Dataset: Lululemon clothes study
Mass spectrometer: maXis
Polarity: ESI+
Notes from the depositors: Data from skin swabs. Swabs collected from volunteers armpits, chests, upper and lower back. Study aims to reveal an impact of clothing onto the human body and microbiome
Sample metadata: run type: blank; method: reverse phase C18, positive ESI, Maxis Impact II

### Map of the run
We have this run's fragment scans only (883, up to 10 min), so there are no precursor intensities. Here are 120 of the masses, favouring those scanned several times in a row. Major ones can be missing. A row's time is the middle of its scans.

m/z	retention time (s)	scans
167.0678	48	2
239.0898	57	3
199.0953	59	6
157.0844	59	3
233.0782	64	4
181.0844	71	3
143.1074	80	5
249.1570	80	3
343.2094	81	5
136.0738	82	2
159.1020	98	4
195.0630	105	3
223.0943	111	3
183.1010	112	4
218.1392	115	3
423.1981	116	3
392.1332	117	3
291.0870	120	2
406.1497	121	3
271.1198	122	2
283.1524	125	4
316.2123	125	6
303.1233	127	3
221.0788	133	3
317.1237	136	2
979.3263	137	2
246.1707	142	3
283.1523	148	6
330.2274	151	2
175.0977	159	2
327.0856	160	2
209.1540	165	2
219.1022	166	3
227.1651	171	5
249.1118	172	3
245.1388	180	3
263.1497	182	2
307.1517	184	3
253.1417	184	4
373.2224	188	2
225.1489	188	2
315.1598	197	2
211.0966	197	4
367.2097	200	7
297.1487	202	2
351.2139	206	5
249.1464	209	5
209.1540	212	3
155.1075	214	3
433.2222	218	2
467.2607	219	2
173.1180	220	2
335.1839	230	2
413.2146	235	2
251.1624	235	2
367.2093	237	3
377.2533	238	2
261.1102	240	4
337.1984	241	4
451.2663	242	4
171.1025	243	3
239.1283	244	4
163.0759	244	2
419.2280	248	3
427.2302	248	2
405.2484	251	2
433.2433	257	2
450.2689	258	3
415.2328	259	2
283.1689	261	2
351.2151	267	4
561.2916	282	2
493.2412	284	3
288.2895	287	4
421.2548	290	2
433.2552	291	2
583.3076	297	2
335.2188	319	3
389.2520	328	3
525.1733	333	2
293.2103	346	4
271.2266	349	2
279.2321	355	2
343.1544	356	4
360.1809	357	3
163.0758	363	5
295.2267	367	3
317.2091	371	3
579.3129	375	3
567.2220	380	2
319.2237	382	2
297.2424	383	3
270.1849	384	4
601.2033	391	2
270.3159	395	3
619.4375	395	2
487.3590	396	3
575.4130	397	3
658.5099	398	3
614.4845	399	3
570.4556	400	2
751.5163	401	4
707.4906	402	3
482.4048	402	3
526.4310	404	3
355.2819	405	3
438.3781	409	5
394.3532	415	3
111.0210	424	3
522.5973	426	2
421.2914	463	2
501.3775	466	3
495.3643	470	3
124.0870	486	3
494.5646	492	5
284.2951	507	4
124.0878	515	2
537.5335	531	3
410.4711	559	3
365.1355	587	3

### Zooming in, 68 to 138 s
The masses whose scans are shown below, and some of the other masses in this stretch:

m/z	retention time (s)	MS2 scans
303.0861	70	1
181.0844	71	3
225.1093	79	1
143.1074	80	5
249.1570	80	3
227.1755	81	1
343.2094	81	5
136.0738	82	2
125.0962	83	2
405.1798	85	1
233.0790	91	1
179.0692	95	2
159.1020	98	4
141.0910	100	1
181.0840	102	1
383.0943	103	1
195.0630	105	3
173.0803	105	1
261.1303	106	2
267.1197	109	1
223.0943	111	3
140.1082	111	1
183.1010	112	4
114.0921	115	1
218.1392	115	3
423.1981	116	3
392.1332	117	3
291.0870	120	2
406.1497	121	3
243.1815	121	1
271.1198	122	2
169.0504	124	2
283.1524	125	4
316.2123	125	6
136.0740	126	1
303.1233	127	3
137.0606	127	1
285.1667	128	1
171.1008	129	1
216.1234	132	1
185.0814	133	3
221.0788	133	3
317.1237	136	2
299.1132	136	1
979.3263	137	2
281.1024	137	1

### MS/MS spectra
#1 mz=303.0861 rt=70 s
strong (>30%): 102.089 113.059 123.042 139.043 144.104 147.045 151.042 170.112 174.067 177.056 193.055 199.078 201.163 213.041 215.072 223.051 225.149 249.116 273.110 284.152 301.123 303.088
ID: Best ion formula, uncertain: C16H15O6+. Some main peaks are unassigned, so the spectrum may be mixed.

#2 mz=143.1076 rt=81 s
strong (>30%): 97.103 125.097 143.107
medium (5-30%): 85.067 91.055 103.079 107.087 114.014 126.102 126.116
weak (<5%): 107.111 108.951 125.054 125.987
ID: Likely formula C8H14O2 ([M+H]+, ion C8H15O2+). Class: Lactones.
Peaks:
  85.067 C5H9O+ (loss of C3H6O)
  91.055 C7H7+
  97.103 C7H13+ (loss of CH2O2)
  107.087 C8H11+ (loss of 2 H2O)
  125.097 C8H13O+ (loss of H2O)
  143.107 C8H15O2+ (precursor)
Chance of each structure for C8H14O2 [M+H]+:
  CCCC1CCCC(=O)O1 24%
  gamma-Octanolactone, CCCCC1CCC(=O)O1 12%
  not listed 64%

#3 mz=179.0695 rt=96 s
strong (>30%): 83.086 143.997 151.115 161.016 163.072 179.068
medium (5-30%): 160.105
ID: Best ion formula, uncertain: C8H12NaO3+. This ion alone may not settle the call.

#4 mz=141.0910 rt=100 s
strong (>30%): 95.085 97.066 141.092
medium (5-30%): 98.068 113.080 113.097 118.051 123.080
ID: Composition C8H13O2+; not identified further.
Peaks:
  95.085 C7H11+ (loss of CH2O2)
  97.066 C6H9O+ (loss of C2H4O)
  113.097 C7H13O+ (loss of CO)
  123.080 C8H11O+ (loss of H2O)
  141.092 C8H13O2+ (precursor)

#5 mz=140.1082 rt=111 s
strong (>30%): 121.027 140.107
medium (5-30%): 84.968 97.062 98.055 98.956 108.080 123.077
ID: Composition C8H14NO+; not identified further. This scan alone may not settle the call.

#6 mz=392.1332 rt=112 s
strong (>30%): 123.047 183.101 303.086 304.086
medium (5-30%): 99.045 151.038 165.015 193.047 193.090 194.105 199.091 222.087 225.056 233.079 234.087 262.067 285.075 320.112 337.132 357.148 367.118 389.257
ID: Best ion formula, uncertain: C19H22NO8+.
Peaks:
  99.045 C5H7O2+
  151.038 C8H7O3+
  183.101 C10H15O3+
  225.056 C14H9O3+ (loss of C5H13NO5)
  233.079 C13H13O4+ (loss of C6H9NO4)
  285.075 C16H13O5+ (loss of C3H9NO3)
  303.086 C16H15O6+ (loss of C3H7NO2)
  320.112 C16H18NO6+ (loss of C3H4O2)
  337.132 C17H21O7+ (loss of C2HNO)

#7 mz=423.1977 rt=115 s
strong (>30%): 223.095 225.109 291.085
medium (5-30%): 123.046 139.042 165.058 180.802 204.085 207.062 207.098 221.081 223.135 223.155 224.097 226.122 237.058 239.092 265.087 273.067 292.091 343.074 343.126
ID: Best ion formula, uncertain: C20H32NaO8+.
Peaks:
  123.046 C7H7O2+
  207.062 C9H12NaO4+
  207.098 C10H16NaO3+
  223.135 C13H19O3+
  223.155 C10H23O5+
  225.109 C10H18NaO4+ (loss of C10H14O4)
  237.058 C6H14NaO8+ (loss of C14H18)
  265.087 C8H18NaO8+ (loss of C12H14)
  291.085 C13H16NaO6+ (loss of C7H16O2)

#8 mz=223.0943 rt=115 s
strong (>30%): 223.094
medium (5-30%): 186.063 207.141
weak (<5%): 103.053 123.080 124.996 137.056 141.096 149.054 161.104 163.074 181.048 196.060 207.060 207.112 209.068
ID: Best ion formula, uncertain: C10H16NaO4+. This scan alone may not settle the call.

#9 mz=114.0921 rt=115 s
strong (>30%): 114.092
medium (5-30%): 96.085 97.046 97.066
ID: Best ion formula, uncertain: C6H12NO+.

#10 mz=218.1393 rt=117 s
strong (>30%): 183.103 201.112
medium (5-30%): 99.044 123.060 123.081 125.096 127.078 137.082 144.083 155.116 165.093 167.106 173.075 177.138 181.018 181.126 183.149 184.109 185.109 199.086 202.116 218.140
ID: Likely formula C10H16O4 ([M+NH4]+, ion C10H20NO4+).
Peaks:
  99.044 C5H7O2+ (loss of C5H13NO2)
  123.081 C8H11O+
  125.096 C8H13O+ (loss of C2H7NO3)
  137.082 C5H13O4+ (loss of C5H7N)
  165.093 C10H13O2+ (loss of 2 H2O + NH3)
  183.103 C10H15O3+ (loss of H2O + NH3)
  201.112 C10H17O4+ (loss of NH3)
  218.140 C10H20NO4+ (precursor)
Chance of each structure for C10H16O4 [M+NH4]+:
  6,9-dioxo-decanoic acid, CC(=O)CCC(=O)CCCCC(=O)O 31%
  2-[1-(carboxymethyl)cyclohexyl]acetic acid, O=C(O)CC1(CC(=O)O)CCCCC1 5%
  not listed 64%

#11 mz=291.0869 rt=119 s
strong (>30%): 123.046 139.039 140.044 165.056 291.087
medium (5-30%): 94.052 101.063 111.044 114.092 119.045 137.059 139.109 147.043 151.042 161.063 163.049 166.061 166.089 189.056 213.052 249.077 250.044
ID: Tentatively epicatechin, Oc1cc(O)c2c(c1)OC(c1ccc(O)c(O)c1)C(O)C2 or a related isomer (C15H14O6, [M+H]+). Class: Flavonoids.
Peaks:
  111.044 C6H7O2+ (loss of C9H8O4)
  123.046 C7H7O2+ (loss of C8H8O4)
  137.059 C8H9O2+ (loss of C7H6O4)
  139.039 C7H7O3+ (loss of C8H8O3)
  147.043 C9H7O2+ (loss of C6H8O4)
  165.056 C9H9O3+ (loss of C6H6O3)
  189.056 C11H9O3+ (loss of C4H6O3)
  249.077 C13H13O5+ (loss of C2H2O)
  291.087 C15H15O6+ (precursor)
Chance of each structure for C15H14O6 [M+H]+:
  epicatechin, Oc1cc(O)c2c(c1)OC(c1ccc(O)c(O)c1)C(O)C2 16%
  2-(2,3-dihydroxyphenyl)-3,4-dihydro-2H-chromene-3,5,7-triol, Oc1cc(O)c2c(c1)OC(c1cccc(O)c1O)C(O)C2 9%
  not listed 75%

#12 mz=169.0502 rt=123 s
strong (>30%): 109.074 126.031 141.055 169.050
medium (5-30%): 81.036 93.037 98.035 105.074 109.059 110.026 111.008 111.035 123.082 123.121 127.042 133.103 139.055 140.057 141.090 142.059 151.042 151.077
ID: Best ion formula, uncertain: C8H9O4+. Some main peaks are unassigned, so the spectrum may be mixed.

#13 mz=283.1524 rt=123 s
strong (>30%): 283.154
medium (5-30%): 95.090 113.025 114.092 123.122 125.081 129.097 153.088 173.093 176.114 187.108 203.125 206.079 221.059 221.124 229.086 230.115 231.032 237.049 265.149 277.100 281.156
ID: Best ion formula, uncertain: C15H23O5+. This scan alone may not settle the call. Some main peaks are unassigned, so the spectrum may be mixed.

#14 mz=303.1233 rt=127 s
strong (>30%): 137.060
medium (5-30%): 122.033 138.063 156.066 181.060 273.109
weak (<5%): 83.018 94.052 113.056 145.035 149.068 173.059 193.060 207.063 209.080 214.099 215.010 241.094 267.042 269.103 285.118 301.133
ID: Best ion formula, uncertain: C17H19O5+.
Peaks:
  137.060 C8H9O2+ (loss of C9H10O3)
  173.059 C11H9O2+ (loss of C6H10O3)
  207.063 C11H11O4+ (loss of C6H8O)
Chance of each structure for C17H18O5 [M+H]+:
  COc1ccc(CCC(=O)c2c(O)cc(C)cc2O)cc1O 7%
  1,3-bis(4-hydroxy-3-methoxyphenyl)propan-2-one, COc1cc(CC(=O)Cc2ccc(O)c(OC)c2)ccc1O 5%
  not listed 88%

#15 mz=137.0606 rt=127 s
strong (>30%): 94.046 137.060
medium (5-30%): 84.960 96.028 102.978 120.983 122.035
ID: Best ion formula, uncertain: C8H9O2+. This scan alone may not settle the call.

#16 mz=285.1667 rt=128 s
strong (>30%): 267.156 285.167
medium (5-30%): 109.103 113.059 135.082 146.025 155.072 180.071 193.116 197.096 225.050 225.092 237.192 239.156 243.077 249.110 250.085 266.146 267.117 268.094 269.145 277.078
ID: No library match. No formula scored well. Precursor loses H2O to 267.156. By mass alone: 109.103 C8H13+.

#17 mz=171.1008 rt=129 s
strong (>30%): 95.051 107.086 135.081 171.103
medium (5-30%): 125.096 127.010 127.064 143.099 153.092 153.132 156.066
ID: Likely formula C9H14O3 ([M+H]+, ion C9H15O3+).
Peaks:
  95.051 C6H7O+ (loss of C3H8O2)
  107.086 C8H11+ (loss of CH2O2 + H2O)
  125.096 C8H13O+ (loss of CH2O2)
  135.081 C9H11O+ (loss of 2 H2O)
  153.092 C9H13O2+ (loss of H2O)
  171.103 C9H15O3+ (precursor)

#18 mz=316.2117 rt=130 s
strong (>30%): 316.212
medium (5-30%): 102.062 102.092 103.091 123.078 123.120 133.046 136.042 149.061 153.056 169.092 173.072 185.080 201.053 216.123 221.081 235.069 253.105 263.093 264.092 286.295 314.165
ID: Best ion formula, uncertain: C16H30NO5+. This scan alone may not settle the call. Some main peaks are unassigned, so the spectrum may be mixed.

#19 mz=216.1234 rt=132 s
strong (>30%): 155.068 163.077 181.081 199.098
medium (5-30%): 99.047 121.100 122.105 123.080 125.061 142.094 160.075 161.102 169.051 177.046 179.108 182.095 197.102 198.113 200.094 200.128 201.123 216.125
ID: Best ion formula, uncertain: C10H18NO4+.

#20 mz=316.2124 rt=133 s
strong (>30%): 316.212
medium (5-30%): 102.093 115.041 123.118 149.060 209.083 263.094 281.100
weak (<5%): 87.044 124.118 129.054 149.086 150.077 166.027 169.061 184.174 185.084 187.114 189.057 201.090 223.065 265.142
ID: Composition C16H30NO5+; not identified further. This scan alone may not settle the call.

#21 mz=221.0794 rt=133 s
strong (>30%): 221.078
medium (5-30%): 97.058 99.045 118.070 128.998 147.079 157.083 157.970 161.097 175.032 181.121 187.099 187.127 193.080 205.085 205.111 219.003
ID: Composition C10H14NaO4+; not identified further. This ion alone may not settle the call.

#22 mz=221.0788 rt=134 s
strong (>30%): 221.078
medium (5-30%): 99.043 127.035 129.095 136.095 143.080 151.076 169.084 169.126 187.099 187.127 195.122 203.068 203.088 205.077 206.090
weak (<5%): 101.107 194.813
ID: Best ion formula, uncertain: C10H14NaO4+. This ion alone may not settle the call.

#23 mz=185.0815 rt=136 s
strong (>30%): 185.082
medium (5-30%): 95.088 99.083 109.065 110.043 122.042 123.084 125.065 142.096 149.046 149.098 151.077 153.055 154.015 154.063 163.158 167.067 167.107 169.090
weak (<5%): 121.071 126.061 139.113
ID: Composition C9H13O4+; not identified further. This scan alone may not settle the call.

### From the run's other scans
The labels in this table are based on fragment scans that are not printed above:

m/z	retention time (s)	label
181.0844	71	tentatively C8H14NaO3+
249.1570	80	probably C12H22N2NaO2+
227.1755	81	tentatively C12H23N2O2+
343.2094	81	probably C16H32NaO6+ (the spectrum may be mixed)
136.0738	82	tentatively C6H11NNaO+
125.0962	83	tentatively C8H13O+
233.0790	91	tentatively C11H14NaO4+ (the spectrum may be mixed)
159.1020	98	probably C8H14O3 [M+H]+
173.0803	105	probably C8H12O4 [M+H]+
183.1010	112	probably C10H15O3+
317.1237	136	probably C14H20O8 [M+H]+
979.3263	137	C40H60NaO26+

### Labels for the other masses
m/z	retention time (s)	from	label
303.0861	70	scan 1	tentatively C16H15O6+ (the spectrum may be mixed)
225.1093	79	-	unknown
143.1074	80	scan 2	probably C8H14O2 [M+H]+
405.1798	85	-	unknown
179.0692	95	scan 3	tentatively C8H12NaO3+
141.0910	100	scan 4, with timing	probably [M+H-H2O]+ of the molecule that gives 159.1020 (C8H14O3)
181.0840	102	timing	probably [M+Na]+ of the molecule that gives 159.1020 (C8H14O3)
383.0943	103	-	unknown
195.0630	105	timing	probably [M+Na]+ of the molecule that gives 173.0803 (C8H12O4)
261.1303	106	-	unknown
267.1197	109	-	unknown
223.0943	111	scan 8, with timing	probably [M+Na]+ of the molecule that gives 218.1392 (C10H16O4)
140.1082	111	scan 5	probably C8H14NO+
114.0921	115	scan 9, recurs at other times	tentatively C6H12NO+ (perhaps background, or a peak's tail)
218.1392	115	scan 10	probably C10H16O4 [M+NH4]+
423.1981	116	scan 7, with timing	probably [2M+Na]+ of the molecule that gives 218.1392 (C10H16O4)
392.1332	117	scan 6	tentatively C19H22NO8+
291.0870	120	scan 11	tentatively epicatechin or an isomer, C15H14O6 [M+H]+
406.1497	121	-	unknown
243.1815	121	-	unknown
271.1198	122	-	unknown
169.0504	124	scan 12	tentatively C8H9O4+ (the spectrum may be mixed)
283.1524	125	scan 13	tentatively C15H23O5+ (the spectrum may be mixed)
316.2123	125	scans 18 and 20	tentatively C16H30NO5+ (the spectrum may be mixed)
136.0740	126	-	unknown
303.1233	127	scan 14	tentatively C17H19O5+
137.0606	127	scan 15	tentatively C8H9O2+
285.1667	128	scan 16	unknown
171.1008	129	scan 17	probably C9H14O3 [M+H]+
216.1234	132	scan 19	tentatively C10H18NO4+
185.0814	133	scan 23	probably C9H13O4+
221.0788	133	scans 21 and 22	probably C10H14NaO4+
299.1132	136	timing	probably [M+H-H2O]+ of the molecule that gives 317.1237 (C14H20O8)
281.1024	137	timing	probably [M+H-2H2O]+ of the molecule that gives 317.1237 (C14H20O8)

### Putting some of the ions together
- At 98 s, 3 masses probably come from one molecule, C8H14O3: 159.1020 [M+H]+, 181.0840 [M+Na]+ and 141.0910 [M+H-H2O]+.
- At 105 s, 2 masses probably come from one molecule, C8H12O4: 173.0803 [M+H]+ and 195.0630 [M+Na]+.
- At 115 s, 3 masses probably come from one molecule, C10H16O4: 218.1392 [M+NH4]+, 223.0943 [M+Na]+ and 423.1981 [2M+Na]+.
- At 136 s, 3 masses probably come from one molecule, C14H20O8: 317.1237 [M+H]+, 299.1132 [M+H-H2O]+ and 281.1024 [M+H-2H2O]+.